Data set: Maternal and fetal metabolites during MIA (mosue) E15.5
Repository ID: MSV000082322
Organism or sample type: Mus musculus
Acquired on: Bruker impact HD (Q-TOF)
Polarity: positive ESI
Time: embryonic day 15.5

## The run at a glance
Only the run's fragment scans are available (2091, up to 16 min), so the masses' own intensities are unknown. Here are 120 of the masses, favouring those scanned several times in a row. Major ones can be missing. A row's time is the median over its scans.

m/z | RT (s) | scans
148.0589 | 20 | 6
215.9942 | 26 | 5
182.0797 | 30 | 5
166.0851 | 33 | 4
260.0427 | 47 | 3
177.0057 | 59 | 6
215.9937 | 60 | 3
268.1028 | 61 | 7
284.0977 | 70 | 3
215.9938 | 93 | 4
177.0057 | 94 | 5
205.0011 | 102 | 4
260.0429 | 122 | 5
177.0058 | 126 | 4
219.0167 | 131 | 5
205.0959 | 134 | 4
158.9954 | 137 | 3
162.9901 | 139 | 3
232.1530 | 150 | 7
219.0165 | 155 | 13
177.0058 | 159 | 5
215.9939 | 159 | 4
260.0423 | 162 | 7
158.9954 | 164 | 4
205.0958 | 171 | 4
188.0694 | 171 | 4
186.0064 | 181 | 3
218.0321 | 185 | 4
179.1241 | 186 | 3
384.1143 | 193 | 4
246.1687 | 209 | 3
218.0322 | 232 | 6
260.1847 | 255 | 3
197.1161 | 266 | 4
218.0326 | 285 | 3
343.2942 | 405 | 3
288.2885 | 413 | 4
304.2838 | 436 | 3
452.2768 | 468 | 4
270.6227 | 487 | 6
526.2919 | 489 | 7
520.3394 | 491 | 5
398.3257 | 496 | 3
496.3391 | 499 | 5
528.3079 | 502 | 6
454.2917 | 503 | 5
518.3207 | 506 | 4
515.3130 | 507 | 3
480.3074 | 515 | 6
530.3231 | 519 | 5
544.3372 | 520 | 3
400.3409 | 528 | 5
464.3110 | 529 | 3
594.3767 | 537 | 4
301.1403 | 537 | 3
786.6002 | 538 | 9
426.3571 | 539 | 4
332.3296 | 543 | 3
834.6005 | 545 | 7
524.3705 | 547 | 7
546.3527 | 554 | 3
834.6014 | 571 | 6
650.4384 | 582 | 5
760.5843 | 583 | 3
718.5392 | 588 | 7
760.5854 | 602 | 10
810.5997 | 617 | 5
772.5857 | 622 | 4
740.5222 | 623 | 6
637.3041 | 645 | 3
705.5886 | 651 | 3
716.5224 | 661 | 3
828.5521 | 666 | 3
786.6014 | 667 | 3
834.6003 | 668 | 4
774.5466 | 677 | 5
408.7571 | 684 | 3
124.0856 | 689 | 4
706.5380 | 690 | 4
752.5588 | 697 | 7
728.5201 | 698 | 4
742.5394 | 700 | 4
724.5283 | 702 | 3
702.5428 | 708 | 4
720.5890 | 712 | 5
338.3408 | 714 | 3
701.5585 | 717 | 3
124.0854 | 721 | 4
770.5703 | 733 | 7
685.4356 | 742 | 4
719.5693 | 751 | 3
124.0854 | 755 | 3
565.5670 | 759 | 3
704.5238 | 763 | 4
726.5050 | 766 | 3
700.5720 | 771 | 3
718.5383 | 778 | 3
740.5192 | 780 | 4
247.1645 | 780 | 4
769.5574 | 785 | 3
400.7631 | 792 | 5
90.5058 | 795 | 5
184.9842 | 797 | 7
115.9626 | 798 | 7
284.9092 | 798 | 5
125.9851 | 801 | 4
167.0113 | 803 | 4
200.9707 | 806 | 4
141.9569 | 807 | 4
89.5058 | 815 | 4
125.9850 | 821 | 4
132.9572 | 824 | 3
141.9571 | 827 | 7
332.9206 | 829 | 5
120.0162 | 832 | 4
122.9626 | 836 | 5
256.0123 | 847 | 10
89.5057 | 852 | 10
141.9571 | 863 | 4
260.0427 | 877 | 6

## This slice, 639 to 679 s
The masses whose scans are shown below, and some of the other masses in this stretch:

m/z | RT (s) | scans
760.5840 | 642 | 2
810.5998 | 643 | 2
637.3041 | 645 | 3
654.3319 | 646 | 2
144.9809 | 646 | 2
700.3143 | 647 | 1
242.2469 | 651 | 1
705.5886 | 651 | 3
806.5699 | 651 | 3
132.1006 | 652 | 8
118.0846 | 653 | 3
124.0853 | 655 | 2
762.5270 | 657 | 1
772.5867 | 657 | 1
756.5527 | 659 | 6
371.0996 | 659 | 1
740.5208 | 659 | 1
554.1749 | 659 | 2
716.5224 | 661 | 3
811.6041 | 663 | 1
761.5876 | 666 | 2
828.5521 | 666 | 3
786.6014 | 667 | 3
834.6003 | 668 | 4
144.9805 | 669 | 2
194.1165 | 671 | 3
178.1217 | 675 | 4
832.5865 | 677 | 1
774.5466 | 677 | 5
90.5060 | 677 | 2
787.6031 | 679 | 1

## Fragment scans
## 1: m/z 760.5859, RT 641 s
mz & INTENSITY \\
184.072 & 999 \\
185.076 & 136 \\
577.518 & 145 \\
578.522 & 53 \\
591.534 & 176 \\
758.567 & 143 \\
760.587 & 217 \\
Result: PC 34:1, C42H82NO8P, [M+H]+; phosphatidylcholine by its class-specific fragments. Only the total of carbons and double bonds is known.
Fragment ions: 760.587 = C42H83NO8P+ (precursor); 591.534 = C38H71O4+; 184.072 = C5H15NO4P+

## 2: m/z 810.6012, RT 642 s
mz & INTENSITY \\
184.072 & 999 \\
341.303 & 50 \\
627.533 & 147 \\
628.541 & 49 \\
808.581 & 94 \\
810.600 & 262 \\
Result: Ion C46H85NO8P+, likely [M+H]+ of C46H84NO8P; structure open. Class: Glycerophospholipids.
Fragment ions: 810.600 = C46H85NO8P+ (precursor); 627.533 = C41H71O4+; 341.303 = C21H41O3+; 184.072 = C5H15NO4P+

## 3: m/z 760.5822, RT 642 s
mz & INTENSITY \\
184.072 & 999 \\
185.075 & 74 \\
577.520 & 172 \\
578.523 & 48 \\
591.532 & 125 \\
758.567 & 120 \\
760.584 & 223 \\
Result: Level 3: PC 34:1 | C42H82NO8P | [M+H]+.
Fragment ions: 760.584 = C42H83NO8P+ (precursor); 591.532 = C38H71O4+; 184.072 = C5H15NO4P+

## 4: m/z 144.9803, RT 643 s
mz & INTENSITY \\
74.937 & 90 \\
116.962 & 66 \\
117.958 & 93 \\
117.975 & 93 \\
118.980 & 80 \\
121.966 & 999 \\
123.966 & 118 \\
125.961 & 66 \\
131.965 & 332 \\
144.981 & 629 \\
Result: Likely inorganic or metal-containing ion.

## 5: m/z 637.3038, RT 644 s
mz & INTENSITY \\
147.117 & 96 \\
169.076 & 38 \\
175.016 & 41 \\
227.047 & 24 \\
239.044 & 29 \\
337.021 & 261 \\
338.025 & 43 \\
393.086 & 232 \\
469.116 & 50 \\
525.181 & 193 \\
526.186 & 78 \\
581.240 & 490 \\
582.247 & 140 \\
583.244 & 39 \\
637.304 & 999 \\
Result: Best ion formula, uncertain: C33H51O8P2+.
Fragment ions: 637.304 = C33H51O8P2+ (precursor); 581.240 = C29H43O8P2+ (C4H8 lost); 469.116 = C21H27O8P2+; 393.086 = C15H23O8P2+; 147.117 = C11H15+
Structure candidates for C33H50O8P2 [M+H]+, most likely first: CC(C)(C)c1ccc(OP2(=O)OCC3(CO2)COP(=O)(Oc2ccc(C(C)(C)C)cc2C(C)(C)C)OC3)c(C(C)(C)C)c1, p=0.31; other, p=0.69

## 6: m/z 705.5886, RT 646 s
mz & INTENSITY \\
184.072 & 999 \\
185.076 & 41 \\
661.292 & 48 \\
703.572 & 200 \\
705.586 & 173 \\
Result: [M+H]+ of SM 34:0;O2, C39H81N2O6P (rule-based lipid annotation).
Fragment ions: 705.586 = C39H82N2O6P+ (precursor); 184.072 = C5H15NO4P+

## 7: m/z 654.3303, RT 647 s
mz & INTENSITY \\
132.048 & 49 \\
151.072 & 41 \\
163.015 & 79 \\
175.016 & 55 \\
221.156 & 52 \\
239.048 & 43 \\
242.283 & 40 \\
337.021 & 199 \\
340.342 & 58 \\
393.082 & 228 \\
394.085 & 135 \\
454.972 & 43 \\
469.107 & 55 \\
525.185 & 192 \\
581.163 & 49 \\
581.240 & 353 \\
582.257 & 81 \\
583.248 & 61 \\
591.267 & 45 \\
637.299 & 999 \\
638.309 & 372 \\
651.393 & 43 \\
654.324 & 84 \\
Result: Best ion formula, uncertain: C33H54NO8P2+. This spectrum alone may not be enough to confirm it.
Fragment ions: 654.324 = C33H54NO8P2+ (precursor); 637.299 = C33H51O8P2+ (NH3 lost); 581.240 = C29H43O8P2+ (C4H11N lost); 393.082 = C15H23O8P2+; 242.283 = C16H36N+; 163.015 = C5H8O4P+
Structure candidates for C33H50O8P2 [M+NH4]+, most likely first: CC(C)(C)c1ccc(OP2(=O)OCC3(CO2)COP(=O)(Oc2ccc(C(C)(C)C)cc2C(C)(C)C)OC3)c(C(C)(C)C)c1, p=0.34; other, p=0.66

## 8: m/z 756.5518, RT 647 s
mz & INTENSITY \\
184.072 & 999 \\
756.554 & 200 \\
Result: [M+H]+ of PC 34:3, C42H78NO8P (rule-based lipid annotation).
Fragment ions: 756.554 = C42H79NO8P+ (precursor); 184.072 = C5H15NO4P+

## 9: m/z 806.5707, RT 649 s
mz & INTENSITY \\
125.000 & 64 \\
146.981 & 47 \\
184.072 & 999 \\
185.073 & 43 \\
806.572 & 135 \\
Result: Ion C46H81NO8P+, likely [M+H]+ of C46H80NO8P; structure open. Class: Glycerophospholipids.
Fragment ions: 806.572 = C46H81NO8P+ (precursor); 184.072 = C5H15NO4P+; 125.000 = C2H6O4P+

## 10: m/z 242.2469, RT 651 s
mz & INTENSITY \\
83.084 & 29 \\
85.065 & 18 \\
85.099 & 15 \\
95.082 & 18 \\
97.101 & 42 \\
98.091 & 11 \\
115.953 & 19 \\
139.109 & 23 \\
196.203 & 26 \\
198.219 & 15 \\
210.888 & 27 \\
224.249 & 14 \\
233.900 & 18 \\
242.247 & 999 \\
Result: Best ion formula, uncertain: C15H32NO+.

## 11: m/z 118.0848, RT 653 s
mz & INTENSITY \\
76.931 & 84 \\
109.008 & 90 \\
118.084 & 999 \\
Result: Best ion formula, uncertain: C5H12NO2+. This scan alone may not settle the call.

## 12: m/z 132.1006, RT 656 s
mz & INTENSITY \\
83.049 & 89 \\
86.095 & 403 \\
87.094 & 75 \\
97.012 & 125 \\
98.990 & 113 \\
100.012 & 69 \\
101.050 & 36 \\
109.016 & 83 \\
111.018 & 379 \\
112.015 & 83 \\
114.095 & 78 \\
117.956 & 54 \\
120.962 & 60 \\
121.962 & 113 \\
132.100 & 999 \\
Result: Ion C6H14NO2+, likely [M+H]+ of C6H13NO2; structure open.

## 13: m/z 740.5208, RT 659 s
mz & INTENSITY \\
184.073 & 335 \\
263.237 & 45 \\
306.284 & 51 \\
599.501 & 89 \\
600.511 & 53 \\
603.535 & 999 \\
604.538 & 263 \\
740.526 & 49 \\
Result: Best ion formula, uncertain: C41H75NO8P+. Class: Glycerophospholipids.
Fragment ions: 740.526 = C41H75NO8P+ (precursor); 603.535 = C39H71O4+; 599.501 = C39H67O4+; 263.237 = C18H31O+; 184.073 = C5H15NO4P+

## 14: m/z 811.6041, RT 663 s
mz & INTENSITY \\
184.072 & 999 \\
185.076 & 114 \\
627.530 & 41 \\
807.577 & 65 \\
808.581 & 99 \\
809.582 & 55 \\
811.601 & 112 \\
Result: Likely the lipid PC 38:4 (C46H84NO8P, [M+H]+). The selected precursor is its M+1 isotope peak.

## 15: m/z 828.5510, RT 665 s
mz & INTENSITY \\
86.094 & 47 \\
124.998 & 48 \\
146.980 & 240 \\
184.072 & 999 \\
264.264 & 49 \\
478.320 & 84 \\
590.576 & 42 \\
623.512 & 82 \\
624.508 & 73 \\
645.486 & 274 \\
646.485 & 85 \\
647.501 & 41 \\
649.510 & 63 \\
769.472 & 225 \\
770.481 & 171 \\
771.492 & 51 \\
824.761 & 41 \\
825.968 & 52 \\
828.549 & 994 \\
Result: Ion C48H79NO8P+, likely [M+H]+ of C48H78NO8P; structure open. Class: Glycerophospholipids.
Fragment ions: 828.549 = C48H79NO8P+ (precursor); 771.492 = C45H72O8P+ (C3H7N lost); 769.472 = C45H70O8P+ (C3H9N lost); 184.072 = C5H15NO4P+; 124.998 = C2H6O4P+

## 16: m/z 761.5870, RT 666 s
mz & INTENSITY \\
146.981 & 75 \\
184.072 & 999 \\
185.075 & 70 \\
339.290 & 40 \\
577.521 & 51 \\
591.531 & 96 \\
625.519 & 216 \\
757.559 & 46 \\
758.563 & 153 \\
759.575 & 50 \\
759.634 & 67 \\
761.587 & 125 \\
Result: Best ion formula, uncertain: C42H83NO8P+. The selected precursor is its M+1 isotope peak.

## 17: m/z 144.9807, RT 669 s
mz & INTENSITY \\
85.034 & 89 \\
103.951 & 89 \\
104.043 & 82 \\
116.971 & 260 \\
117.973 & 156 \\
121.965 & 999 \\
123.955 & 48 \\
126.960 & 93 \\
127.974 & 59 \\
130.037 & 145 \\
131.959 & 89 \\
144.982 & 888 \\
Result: Best ion formula, uncertain: C2H7ClO3P+. This scan alone may not settle the call. Some main peaks are unassigned, so the spectrum may be mixed.

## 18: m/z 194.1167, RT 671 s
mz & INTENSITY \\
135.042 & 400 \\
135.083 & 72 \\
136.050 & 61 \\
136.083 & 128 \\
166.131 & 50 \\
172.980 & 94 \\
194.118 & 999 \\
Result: Best ion formula, uncertain: C11H16NO2+.
Fragment ions: 194.118 = C11H16NO2+ (precursor); 135.042 = C8H7O2+ (C3H9N lost)

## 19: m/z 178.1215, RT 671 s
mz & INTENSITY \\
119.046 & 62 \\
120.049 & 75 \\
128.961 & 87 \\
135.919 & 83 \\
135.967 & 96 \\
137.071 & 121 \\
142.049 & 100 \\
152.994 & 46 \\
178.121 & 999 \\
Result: Composition C11H16NO+; not identified further. This scan alone may not settle the call.

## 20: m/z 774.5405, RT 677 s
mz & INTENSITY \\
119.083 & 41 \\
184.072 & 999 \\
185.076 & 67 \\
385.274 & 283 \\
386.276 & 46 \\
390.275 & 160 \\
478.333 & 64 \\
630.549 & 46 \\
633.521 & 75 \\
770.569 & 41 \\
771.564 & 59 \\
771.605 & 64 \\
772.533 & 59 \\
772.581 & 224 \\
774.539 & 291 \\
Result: Best ion formula, uncertain: C45H77NO7P+.
Fragment ions: 774.539 = C45H77NO7P+ (precursor); 633.521 = C43H69O3+; 184.072 = C5H15NO4P+

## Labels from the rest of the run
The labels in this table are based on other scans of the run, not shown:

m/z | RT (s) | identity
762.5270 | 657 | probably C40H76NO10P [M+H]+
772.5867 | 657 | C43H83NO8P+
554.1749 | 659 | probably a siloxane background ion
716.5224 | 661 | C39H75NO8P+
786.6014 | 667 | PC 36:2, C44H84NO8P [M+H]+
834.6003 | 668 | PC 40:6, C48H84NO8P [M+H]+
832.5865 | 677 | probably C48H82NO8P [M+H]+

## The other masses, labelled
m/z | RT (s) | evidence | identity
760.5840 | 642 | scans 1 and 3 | PC 34:1, C42H82NO8P [M+H]+
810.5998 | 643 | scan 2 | probably C46H84NO8P [M+H]+
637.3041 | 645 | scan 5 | tentatively C33H51O8P2+
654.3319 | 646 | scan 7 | tentatively C33H54NO8P2+
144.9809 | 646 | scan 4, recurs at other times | probably an inorganic or metal-containing ion (perhaps background, or a peak's tail)
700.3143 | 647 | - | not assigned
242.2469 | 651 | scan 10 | tentatively C15H32NO+
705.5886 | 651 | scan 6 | SM 34:0;O2, C39H81N2O6P [M+H]+
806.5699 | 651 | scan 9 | probably C46H80NO8P [M+H]+
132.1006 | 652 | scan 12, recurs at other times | probably C6H13NO2 [M+H]+ (perhaps background, or a peak's tail)
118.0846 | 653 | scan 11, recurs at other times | tentatively C5H12NO2+ (perhaps background, or a peak's tail)
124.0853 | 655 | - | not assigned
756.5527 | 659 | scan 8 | PC 34:3, C42H78NO8P [M+H]+
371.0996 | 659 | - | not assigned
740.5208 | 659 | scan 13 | tentatively C41H75NO8P+
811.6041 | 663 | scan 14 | perhaps an isotope peak of C46H85NO8P+
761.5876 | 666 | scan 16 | perhaps an isotope peak of C42H83NO8P+
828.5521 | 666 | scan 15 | probably C48H78NO8P [M+H]+
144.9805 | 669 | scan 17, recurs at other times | tentatively C2H7ClO3P+ (the spectrum may be mixed) (perhaps background, or a peak's tail)
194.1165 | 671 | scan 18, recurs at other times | tentatively C11H16NO2+ (perhaps background, or a peak's tail)
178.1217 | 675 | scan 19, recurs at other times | probably C11H16NO+ (perhaps background, or a peak's tail)
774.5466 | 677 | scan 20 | tentatively C45H77NO7P+
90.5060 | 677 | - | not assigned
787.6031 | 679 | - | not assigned